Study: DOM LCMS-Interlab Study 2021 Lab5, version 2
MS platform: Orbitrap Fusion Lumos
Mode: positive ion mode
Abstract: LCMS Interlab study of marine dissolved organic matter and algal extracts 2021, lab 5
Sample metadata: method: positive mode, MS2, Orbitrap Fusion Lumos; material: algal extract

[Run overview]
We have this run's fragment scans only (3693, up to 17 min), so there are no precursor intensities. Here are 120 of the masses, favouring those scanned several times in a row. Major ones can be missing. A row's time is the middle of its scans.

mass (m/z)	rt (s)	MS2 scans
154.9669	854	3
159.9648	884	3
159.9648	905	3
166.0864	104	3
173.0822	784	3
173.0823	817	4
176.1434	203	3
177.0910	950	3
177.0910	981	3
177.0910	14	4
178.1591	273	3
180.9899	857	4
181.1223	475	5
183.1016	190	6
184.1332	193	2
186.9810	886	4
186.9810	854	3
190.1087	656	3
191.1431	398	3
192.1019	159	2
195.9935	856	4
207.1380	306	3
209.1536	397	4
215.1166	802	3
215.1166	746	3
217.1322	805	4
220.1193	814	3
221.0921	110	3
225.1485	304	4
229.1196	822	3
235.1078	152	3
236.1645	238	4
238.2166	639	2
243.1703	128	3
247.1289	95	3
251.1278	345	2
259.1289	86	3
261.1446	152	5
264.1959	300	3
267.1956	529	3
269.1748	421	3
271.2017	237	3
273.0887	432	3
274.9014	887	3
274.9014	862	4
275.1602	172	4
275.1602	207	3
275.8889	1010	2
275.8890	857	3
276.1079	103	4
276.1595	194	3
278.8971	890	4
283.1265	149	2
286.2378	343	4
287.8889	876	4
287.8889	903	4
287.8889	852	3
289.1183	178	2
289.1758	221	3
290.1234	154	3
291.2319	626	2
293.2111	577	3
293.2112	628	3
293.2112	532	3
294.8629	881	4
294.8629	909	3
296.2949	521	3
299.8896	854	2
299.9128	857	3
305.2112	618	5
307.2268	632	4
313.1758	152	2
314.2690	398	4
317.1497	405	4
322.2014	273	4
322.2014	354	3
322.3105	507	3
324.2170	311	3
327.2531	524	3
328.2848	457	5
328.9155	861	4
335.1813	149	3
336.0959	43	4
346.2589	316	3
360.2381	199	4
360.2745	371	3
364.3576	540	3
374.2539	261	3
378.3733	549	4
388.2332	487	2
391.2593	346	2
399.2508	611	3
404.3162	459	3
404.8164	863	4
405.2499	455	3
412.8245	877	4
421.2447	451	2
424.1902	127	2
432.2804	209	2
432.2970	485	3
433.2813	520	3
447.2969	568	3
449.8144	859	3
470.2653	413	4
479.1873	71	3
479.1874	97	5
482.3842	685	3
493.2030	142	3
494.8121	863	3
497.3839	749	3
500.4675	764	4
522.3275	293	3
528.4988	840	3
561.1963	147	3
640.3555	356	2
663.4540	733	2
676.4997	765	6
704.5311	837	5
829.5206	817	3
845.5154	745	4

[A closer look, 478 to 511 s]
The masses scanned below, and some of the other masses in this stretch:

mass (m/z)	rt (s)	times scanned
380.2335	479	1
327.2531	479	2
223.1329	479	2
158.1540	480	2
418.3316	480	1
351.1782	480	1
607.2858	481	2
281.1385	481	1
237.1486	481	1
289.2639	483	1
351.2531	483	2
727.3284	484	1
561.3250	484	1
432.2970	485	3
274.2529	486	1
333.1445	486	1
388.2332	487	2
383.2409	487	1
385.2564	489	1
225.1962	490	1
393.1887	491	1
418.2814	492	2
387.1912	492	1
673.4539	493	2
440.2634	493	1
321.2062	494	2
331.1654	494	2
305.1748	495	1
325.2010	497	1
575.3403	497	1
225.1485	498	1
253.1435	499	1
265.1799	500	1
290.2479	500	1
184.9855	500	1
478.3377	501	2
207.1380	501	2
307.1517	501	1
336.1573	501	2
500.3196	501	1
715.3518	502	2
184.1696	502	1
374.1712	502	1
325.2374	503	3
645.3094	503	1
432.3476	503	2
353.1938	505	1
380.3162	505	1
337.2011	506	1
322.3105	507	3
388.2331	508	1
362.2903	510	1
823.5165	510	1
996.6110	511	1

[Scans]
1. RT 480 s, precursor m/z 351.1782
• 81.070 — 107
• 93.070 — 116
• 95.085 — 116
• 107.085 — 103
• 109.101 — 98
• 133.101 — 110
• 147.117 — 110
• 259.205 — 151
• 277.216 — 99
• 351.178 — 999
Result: Best ion formula, uncertain: C17H28NaO6+. The call may need more than this one scan. (p = 0.64).
Annotated peaks: 81.070 = C6H9+; 93.070 = C7H9+; 95.085 = C7H11+; 107.085 = C8H11+; 109.101 = C8H13+; 133.101 = C10H13+; 147.117 = C11H15+; 351.178 = C17H28NaO6+ precursor

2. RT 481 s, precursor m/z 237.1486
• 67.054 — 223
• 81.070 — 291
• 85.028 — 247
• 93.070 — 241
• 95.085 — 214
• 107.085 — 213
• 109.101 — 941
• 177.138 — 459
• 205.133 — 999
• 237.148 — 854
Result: The ion is C14H21O3+. (p = 1.00).
Annotated peaks: 67.054 = C5H7+; 81.070 = C6H9+; 85.028 = C4H5O2+; 93.070 = C7H9+; 95.085 = C7H11+; 107.085 = C8H11+; 109.101 = C8H13+; 237.148 = C14H21O3+ precursor

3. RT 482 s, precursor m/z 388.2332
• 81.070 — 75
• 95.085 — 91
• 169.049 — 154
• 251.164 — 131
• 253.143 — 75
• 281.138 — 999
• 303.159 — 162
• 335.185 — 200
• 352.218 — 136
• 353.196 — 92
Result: Ion C19H34NO7+, likely [M+NH4]+ of C19H30O7; structure open.

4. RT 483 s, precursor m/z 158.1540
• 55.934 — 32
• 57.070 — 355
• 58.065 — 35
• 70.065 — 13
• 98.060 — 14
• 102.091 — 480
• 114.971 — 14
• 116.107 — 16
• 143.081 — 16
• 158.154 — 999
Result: Ion C9H20NO+, likely [M+H]+ of C9H19NO; structure open. (p = 0.94).
Annotated peaks: 57.070 = C4H9+; 58.065 = C3H8N+; 102.091 = C5H12NO+; 158.154 = C9H20NO+ precursor

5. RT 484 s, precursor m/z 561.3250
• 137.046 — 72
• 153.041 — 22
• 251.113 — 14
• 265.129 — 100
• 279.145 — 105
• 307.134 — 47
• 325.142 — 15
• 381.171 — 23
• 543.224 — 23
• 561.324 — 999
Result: Low-mass fragments fit 137.046 C5H5N4O+.

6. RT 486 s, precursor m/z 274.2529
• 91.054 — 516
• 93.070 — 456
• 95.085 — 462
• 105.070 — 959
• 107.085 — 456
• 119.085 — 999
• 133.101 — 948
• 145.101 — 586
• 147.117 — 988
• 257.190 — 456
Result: The ion is C19H32N+. (p = 0.97).
Annotated peaks: 91.054 = C7H7+; 93.070 = C7H9+; 95.085 = C7H11+; 105.070 = C8H9+; 107.085 = C8H11+; 119.085 = C9H11+; 133.101 = C10H13+; 145.101 = C11H13+; 147.117 = C11H15+

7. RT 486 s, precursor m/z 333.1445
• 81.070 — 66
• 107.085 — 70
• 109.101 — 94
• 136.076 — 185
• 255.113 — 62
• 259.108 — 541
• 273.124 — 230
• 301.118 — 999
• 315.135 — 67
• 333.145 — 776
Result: Ion C17H21N2O5+, likely [M+H]+ of C17H20N2O5; structure open. (p = 0.80).
Annotated peaks: 81.070 = C6H9+; 107.085 = C8H11+; 109.101 = C8H13+; 136.076 = C8H10NO+; 255.113 = C15H15N2O2+; 259.108 = C14H15N2O3+; 273.124 = C15H17N2O3+; 301.118 = C16H17N2O4+; 333.145 = C17H21N2O5+ precursor

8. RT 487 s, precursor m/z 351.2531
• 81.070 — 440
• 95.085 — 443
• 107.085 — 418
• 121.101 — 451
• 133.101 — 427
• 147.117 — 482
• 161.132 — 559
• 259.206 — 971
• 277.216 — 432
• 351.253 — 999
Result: Ion C21H35O4+, likely [M+H]+ of C21H34O4; structure open. This scan alone may not settle the call. (p = 0.78).
Annotated peaks: 81.070 = C6H9+; 95.085 = C7H11+; 107.085 = C8H11+; 121.101 = C9H13+; 133.101 = C10H13+; 147.117 = C11H15+; 161.132 = C12H17+; 259.206 = C18H27O+; 277.216 = C18H29O2+; 351.253 = C21H35O4+ precursor

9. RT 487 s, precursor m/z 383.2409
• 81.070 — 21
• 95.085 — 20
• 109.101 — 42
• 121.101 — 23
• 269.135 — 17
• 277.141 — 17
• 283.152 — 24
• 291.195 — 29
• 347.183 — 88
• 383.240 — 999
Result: Low-mass fragments fit 121.101 C9H13+, 109.101 C8H13+, 95.085 C7H11+, 81.070 C6H9+.

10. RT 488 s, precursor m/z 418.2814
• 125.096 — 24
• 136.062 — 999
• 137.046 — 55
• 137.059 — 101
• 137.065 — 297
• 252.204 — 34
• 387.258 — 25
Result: Ion C22H36N5O3+, likely [M+H]+ of C22H35N5O3; structure open. (p = 0.73).
Annotated peaks: 136.062 = C5H6N5+; 137.046 = C5H5N4O+; 137.059 = C8H9O2+

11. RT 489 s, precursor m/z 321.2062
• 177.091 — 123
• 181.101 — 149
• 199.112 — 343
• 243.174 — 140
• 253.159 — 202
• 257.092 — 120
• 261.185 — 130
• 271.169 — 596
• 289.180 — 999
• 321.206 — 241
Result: Ion C19H29O4+, likely [M+H]+ of C19H28O4; structure open. (p = 0.84). Class: Fatty Acyls.
Annotated peaks: 177.091 = C11H13O2+; 243.174 = C17H23O+; 253.159 = C18H21O+; 261.185 = C17H25O2+; 271.169 = C18H23O2+; 289.180 = C18H25O3+; 321.206 = C19H29O4+ precursor

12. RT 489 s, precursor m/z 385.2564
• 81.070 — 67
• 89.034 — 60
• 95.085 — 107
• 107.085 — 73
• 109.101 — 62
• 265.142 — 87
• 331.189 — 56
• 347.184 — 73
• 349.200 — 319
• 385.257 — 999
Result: Best ion formula, uncertain: C21H37O6+. (p = 0.74).
Annotated peaks: 81.070 = C6H9+; 95.085 = C7H11+; 107.085 = C8H11+; 109.101 = C8H13+; 385.257 = C21H37O6+ precursor

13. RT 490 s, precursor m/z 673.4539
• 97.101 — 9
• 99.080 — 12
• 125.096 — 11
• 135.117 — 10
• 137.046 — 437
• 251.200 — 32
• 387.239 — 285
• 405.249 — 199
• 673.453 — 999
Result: Low-mass fragments fit 137.046 C5H5N4O+. Ranked ion formulas (unconfirmed): C37H61N4O7+, score 0.21.

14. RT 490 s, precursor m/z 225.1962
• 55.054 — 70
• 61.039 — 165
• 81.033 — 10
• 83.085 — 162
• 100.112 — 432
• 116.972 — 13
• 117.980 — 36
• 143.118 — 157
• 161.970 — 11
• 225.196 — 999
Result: C13H24N2O, seen as [M+H]+. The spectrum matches Dicyclohexylurea, O=C(NC1CCCCC1)NC1CCCCC1 (MSI level 2). Compound class: Organic carbonic acids and derivatives.
Annotated peaks: 55.054 = C4H7+; 83.085 = C6H11+ (*C1CCCCC1); 100.112 = C6H14N+ (*NC1CCCCC1); 143.118 = C7H15N2O+ (*NC(=O)NC1CCCCC1); 225.196 = C13H25N2O+ precursor

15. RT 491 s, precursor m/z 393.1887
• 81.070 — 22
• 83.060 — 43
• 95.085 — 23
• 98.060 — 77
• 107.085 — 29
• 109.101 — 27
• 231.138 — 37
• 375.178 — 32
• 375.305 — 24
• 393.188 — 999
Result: Appears at about the same time as scan 3, and the two masses fit one molecule, C19H30O7, as [M+NH4]+ there and [M+Na]+ here. From this scan alone: Precursor loses H2O to 375.178. Low-mass fragments fit 109.101 C8H13+, 107.085 C8H11+, 98.060 C5H8NO+, 95.085 C7H11+, 83.060 C4H7N2+, 81.070 C6H9+. Ranked ion formulas (unconfirmed): C17H25N6O5+, score 0.22.

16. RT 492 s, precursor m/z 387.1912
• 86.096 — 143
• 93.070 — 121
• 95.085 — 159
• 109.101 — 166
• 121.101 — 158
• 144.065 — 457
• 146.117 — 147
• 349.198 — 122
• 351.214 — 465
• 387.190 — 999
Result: Precursor loses HCl to 351.214. Low-mass fragments fit 146.117 C7H16NO2+, 144.065 C6H10NO3+, 121.101 C9H13+, 109.101 C8H13+, 95.085 C7H11+, 93.070 C7H9+, 86.096 C5H12N+. Possible markers: 86.096 (leucine or isoleucine immonium).

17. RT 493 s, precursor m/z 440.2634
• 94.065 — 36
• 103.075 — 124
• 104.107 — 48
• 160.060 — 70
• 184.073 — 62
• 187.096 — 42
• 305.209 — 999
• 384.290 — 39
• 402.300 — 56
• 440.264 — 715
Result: Comes out with scan 10, and together they fit one molecule, C22H35N5O3, as [M+H]+ there and [M+Na]+ here. That would make the ion C22H35N5NaO3+.
Annotated peaks: 103.075 = C5H11O2+; 104.107 = C5H14NO+; 305.209 = C17H30NaO3+; 440.264 = C22H35N5NaO3+ precursor

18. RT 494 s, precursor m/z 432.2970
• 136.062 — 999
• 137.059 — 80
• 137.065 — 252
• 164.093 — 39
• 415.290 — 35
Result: Ion C23H38N5O3+, likely [M+H]+ of C23H37N5O3; structure open. (p = 0.88).
Annotated peaks: 136.062 = C5H6N5+; 137.059 = C8H9O2+
Ranked candidates for C23H37N5O3 [M+H]+: 0.15 O=C(O)CCCCCCCCCCCCCCCCC(=O)Nc1ncnc2nc[nH]c12 (in silico); 0.85 not listed

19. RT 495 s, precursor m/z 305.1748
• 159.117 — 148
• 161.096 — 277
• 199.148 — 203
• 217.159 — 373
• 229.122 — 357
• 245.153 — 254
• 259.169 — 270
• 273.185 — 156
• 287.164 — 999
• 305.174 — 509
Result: The ion is C18H25O4+. (p = 1.00).
Annotated peaks: 159.117 = C12H15+; 161.096 = C11H13O+; 199.148 = C15H19+; 217.159 = C15H21O+; 229.122 = C15H17O2+; 245.153 = C16H21O2+; 259.169 = C17H23O2+; 287.164 = C18H23O3+; 305.174 = C18H25O4+ precursor
Ranked candidates for C18H24O4 [M+H]+: 0.07 CC(C=CC1(O)C(C)=C(C2CC2)C(=O)CC1(C)C)=CC(=O)O; 0.07 C=C1CCC(C2CC(=O)OC2=O)C(=O)CCC2C1CC2(C)C; 0.06 CC1CCC2C3=C1C(=O)OC3(O)C1(C)CC(=O)CC1CC2C; 0.80 not listed

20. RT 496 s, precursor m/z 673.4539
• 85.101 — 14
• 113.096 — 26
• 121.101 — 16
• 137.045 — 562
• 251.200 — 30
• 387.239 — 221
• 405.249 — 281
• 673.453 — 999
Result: Low-mass fragments fit 137.045 C5H5N4O+. Ranked ion formulas (unconfirmed): C37H61N4O7+, score 0.25.

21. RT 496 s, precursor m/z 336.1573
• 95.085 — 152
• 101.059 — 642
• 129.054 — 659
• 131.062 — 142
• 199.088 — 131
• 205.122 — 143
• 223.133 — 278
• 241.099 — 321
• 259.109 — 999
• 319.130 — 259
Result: Ion C15H27ClNO5+, likely [M+NH4]+ of C15H23ClO5; structure open. (p = 0.78).
Annotated peaks: 95.085 = C7H11+; 101.059 = C5H9O2+; 129.054 = C6H9O3+; 131.062 = C7H12Cl+; 199.088 = C11H16ClO+; 205.122 = C13H17O2+; 223.133 = C13H19O3+; 241.099 = C13H18ClO2+; 259.109 = C13H20ClO3+; 319.130 = C15H24ClO5+

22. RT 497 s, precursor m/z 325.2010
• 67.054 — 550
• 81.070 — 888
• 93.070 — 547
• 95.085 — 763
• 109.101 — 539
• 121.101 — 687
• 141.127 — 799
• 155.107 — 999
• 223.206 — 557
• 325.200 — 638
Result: Best ion formula, uncertain: C18H29O5+. (p = 0.78).
Annotated peaks: 67.054 = C5H7+; 81.070 = C6H9+; 93.070 = C7H9+; 95.085 = C7H11+; 109.101 = C8H13+; 121.101 = C9H13+; 141.127 = C9H17O+; 155.107 = C9H15O2+; 223.206 = C15H27O+; 325.200 = C18H29O5+ precursor

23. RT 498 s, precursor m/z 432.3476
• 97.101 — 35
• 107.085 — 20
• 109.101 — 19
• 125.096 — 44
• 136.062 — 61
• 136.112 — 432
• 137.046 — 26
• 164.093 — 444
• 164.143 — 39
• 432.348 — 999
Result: Best ion formula, uncertain: C27H46NO3+. The call may need more than this one scan.

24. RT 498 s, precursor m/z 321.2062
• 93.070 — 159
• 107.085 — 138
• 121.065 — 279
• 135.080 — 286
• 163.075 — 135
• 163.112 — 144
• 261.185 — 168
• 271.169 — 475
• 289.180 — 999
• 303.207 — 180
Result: Ion C19H29O4+, likely [M+H]+ of C19H28O4; structure open. (p = 0.79).
Annotated peaks: 93.070 = C7H9+; 107.085 = C8H11+; 121.065 = C8H9O+; 135.080 = C9H11O+; 163.075 = C10H11O2+; 163.112 = C11H15O+; 261.185 = C17H25O2+; 271.169 = C18H23O2+; 289.180 = C18H25O3+
Ranked candidates for C19H28O4 [M+H]+: 0.17 CCC1=C(C=CC(=O)CCCCCCCC(=O)OC)CCC1=O; 0.83 not listed

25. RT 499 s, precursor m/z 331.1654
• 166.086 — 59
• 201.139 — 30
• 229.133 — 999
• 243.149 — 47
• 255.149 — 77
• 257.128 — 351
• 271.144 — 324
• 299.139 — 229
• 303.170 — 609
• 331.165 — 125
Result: Ion C18H23N2O4+, likely [M+H]+ of C18H22N2O4; structure open. (p = 0.87).
Annotated peaks: 166.086 = C9H12NO2+; 229.133 = C14H17N2O+; 243.149 = C15H19N2O+; 255.149 = C16H19N2O+; 257.128 = C15H17N2O2+; 271.144 = C16H19N2O2+; 299.139 = C17H19N2O3+; 303.170 = C17H23N2O3+; 331.165 = C18H23N2O4+ precursor

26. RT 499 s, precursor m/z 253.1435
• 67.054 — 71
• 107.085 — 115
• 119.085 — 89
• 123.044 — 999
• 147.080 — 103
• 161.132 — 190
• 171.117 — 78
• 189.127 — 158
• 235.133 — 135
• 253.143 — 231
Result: Ion C14H21O4+, likely [M+H]+ of C14H20O4; structure open. (p = 0.82).
Annotated peaks: 67.054 = C5H7+; 107.085 = C8H11+; 119.085 = C9H11+; 123.044 = C7H7O2+; 147.080 = C10H11O+; 161.132 = C12H17+; 171.117 = C13H15+; 189.127 = C13H17O+; 235.133 = C14H19O3+; 253.143 = C14H21O4+ precursor

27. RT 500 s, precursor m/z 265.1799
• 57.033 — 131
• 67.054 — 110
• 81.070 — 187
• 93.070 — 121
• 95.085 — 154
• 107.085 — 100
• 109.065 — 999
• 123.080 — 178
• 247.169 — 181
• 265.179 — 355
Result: The ion is C16H25O3+. (p = 1.00).
Annotated peaks: 57.033 = C3H5O+; 67.054 = C5H7+; 81.070 = C6H9+; 93.070 = C7H9+; 95.085 = C7H11+; 107.085 = C8H11+; 109.065 = C7H9O+; 123.080 = C8H11O+; 247.169 = C16H23O2+; 265.179 = C16H25O3+ precursor

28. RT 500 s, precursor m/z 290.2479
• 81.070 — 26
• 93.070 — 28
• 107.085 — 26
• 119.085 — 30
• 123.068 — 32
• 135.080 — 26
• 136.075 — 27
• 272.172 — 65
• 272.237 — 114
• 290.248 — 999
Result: The ion is C19H32NO+. (p = 0.93).
Annotated peaks: 81.070 = C6H9+; 93.070 = C7H9+; 107.085 = C8H11+; 119.085 = C9H11+; 123.068 = C7H9NO+•; 135.080 = C9H11O+; 136.075 = C8H10NO+; 272.237 = C19H30N+; 290.248 = C19H32NO+ precursor

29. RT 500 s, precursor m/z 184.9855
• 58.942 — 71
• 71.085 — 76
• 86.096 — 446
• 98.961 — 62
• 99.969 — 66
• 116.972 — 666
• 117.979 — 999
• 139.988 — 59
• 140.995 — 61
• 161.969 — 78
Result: Likely inorganic or metal-containing ion. (p = 0.80)

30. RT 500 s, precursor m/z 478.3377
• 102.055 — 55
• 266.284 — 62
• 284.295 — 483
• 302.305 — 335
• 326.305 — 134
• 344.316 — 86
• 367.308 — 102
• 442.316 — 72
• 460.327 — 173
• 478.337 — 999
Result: Ion C24H48NO8+, likely [M+H]+ of C24H47NO8; structure open. (p = 0.96).
Annotated peaks: 102.055 = C4H8NO2+; 266.284 = C18H36N+; 284.295 = C18H38NO+; 302.305 = C18H40NO2+; 326.305 = C20H40NO2+; 344.316 = C20H42NO3+; 442.316 = C24H44NO6+; 460.327 = C24H46NO7+; 478.337 = C24H48NO8+ precursor

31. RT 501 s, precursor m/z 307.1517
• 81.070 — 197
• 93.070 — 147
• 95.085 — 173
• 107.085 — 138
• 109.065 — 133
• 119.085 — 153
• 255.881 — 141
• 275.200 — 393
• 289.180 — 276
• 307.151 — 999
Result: The ion is C15H24NaO5+. This ion alone may not settle the call. (p = 0.97).
Annotated peaks: 81.070 = C6H9+; 93.070 = C7H9+; 95.085 = C7H11+; 107.085 = C8H11+; 109.065 = C7H9O+; 119.085 = C9H11+; 307.151 = C15H24NaO5+ precursor

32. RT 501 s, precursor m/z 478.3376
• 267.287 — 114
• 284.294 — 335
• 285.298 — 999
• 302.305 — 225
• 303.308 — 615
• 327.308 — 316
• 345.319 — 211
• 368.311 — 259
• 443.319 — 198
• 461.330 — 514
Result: The ion is C24H48NO8+. This scan alone may not settle the call.

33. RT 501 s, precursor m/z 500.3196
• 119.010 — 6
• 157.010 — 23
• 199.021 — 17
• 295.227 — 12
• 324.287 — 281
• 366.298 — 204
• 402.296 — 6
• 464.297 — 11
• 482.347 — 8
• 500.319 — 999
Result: Comes out with scan 30, and the two masses fit one molecule, C24H47NO8, as [M+H]+ there and [M+Na]+ here. The ion is then C24H47NNaO8+.
Annotated peaks: 157.010 = C4H6NaO5+; 199.021 = C6H8NaO6+; 295.227 = C18H31O3+; 324.287 = C18H39NNaO2+; 366.298 = C20H41NNaO3+; 500.319 = C24H47NNaO8+ precursor

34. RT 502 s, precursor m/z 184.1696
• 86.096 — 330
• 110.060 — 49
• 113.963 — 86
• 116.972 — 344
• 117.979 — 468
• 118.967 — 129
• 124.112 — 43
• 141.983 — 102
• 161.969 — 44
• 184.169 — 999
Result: The ion is C11H22NO+. This scan alone may not settle the call.

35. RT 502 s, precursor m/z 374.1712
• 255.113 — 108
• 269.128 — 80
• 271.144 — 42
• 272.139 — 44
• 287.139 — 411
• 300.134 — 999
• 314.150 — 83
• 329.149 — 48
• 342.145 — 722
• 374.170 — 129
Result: Ion C19H24N3O5+, likely [M+H]+ of C19H23N3O5; structure open. (p = 0.73).
Annotated peaks: 255.113 = C15H15N2O2+; 269.128 = C16H17N2O2+; 271.144 = C16H19N2O2+; 272.139 = C15H18N3O2+; 287.139 = C16H19N2O3+; 300.134 = C16H18N3O3+; 314.150 = C17H20N3O3+; 329.149 = C18H21N2O4+; 342.145 = C18H20N3O4+; 374.170 = C19H24N3O5+ precursor

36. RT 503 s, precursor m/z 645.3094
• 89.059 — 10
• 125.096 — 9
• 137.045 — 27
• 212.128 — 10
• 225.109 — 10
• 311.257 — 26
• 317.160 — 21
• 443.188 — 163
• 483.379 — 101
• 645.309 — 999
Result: Low-mass fragments fit 137.045 C5H5N4O+, 125.096 C8H13O+, 89.059 C4H9O2+.

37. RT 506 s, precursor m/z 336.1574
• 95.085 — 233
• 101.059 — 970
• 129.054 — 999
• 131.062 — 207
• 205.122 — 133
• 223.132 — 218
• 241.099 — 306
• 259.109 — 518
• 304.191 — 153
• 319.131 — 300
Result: Ion C15H27ClNO5+, likely [M+NH4]+ of C15H23ClO5; structure open. (p = 0.77).
Annotated peaks: 95.085 = C7H11+; 101.059 = C5H9O2+; 129.054 = C6H9O3+; 131.062 = C7H12Cl+; 205.122 = C13H17O2+; 223.132 = C13H19O3+; 241.099 = C13H18ClO2+; 259.109 = C13H20ClO3+; 319.131 = C15H24ClO5+

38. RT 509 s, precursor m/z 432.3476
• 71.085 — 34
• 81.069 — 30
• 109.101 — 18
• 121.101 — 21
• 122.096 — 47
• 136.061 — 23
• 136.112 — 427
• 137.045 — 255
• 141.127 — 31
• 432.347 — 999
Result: Best ion formula, uncertain: C27H46NO3+. (p = 0.65).
Annotated peaks: 71.085 = C5H11+; 81.069 = C6H9+; 109.101 = C8H13+; 121.101 = C9H13+; 122.096 = C8H12N+; 136.112 = C9H14N+; 141.127 = C9H17O+; 432.347 = C27H46NO3+ precursor

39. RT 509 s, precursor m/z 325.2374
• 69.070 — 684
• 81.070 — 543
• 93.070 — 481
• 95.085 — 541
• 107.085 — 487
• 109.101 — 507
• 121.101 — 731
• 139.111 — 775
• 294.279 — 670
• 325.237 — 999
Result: The ion is C19H33O4+. (p = 1.00).
Annotated peaks: 69.070 = C5H9+; 81.070 = C6H9+; 93.070 = C7H9+; 95.085 = C7H11+; 107.085 = C8H11+; 109.101 = C8H13+; 121.101 = C9H13+; 139.111 = C9H15O+; 325.237 = C19H33O4+ precursor

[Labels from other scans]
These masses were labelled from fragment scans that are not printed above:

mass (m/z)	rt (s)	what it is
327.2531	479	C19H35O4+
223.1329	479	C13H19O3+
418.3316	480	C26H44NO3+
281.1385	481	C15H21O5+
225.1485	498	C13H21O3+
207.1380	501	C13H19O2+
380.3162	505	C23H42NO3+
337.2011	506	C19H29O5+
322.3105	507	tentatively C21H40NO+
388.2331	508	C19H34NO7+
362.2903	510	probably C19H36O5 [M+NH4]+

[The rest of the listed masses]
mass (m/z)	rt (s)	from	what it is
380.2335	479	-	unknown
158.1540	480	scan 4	probably C9H19NO [M+H]+
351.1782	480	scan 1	tentatively C17H28NaO6+
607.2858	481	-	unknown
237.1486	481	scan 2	C14H21O3+
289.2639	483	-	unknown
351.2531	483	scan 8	probably C21H34O4 [M+H]+
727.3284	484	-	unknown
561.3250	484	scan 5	unknown
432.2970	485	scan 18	probably C23H37N5O3 [M+H]+
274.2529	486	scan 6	C19H32N+
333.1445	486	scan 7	probably C17H20N2O5 [M+H]+
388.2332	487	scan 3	probably C19H30O7 [M+NH4]+
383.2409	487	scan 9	unknown
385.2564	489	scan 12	tentatively C21H37O6+
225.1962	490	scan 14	putatively Dicyclohexylurea, C13H24N2O [M+H]+, usually a lab contaminant
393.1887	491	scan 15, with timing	probably [M+Na]+ of the molecule that gives 388.2332 (C19H30O7)
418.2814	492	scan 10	probably C22H35N5O3 [M+H]+
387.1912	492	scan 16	unknown
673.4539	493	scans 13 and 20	unknown
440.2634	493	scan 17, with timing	probably [M+Na]+ of the molecule that gives 418.2814 (C22H35N5O3)
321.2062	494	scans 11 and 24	probably C19H28O4 [M+H]+
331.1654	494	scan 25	probably C18H22N2O4 [M+H]+
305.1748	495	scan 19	C18H25O4+
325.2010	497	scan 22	tentatively C18H29O5+
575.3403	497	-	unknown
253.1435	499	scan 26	probably C14H20O4 [M+H]+
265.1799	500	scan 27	C16H25O3+
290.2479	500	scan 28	C19H32NO+
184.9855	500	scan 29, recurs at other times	probably an inorganic or metal-containing ion (perhaps background, or a peak's tail)
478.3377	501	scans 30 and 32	probably C24H47NO8 [M+H]+
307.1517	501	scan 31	probably C15H24NaO5+
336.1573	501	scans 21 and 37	probably C15H23ClO5 [M+NH4]+
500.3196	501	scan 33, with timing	probably [M+Na]+ of the molecule that gives 478.3377 (C24H47NO8)
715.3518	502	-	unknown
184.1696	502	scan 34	probably C11H22NO+
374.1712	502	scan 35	probably C19H23N3O5 [M+H]+
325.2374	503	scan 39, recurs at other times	C19H33O4+ (perhaps background, or a peak's tail)
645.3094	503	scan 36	unknown
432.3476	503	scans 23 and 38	tentatively C27H46NO3+
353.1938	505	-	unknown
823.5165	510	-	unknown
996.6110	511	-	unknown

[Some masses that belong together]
- At 487 s, 2 masses probably come from one molecule, C19H30O7: 388.2332 [M+NH4]+ and 393.1887 [M+Na]+.
- At 492 s, 2 masses probably come from one molecule, C22H35N5O3: 418.2814 [M+H]+ and 440.2634 [M+Na]+.
- At 501 s, 2 masses probably come from one molecule, C24H47NO8: 478.3377 [M+H]+ and 500.3196 [M+Na]+.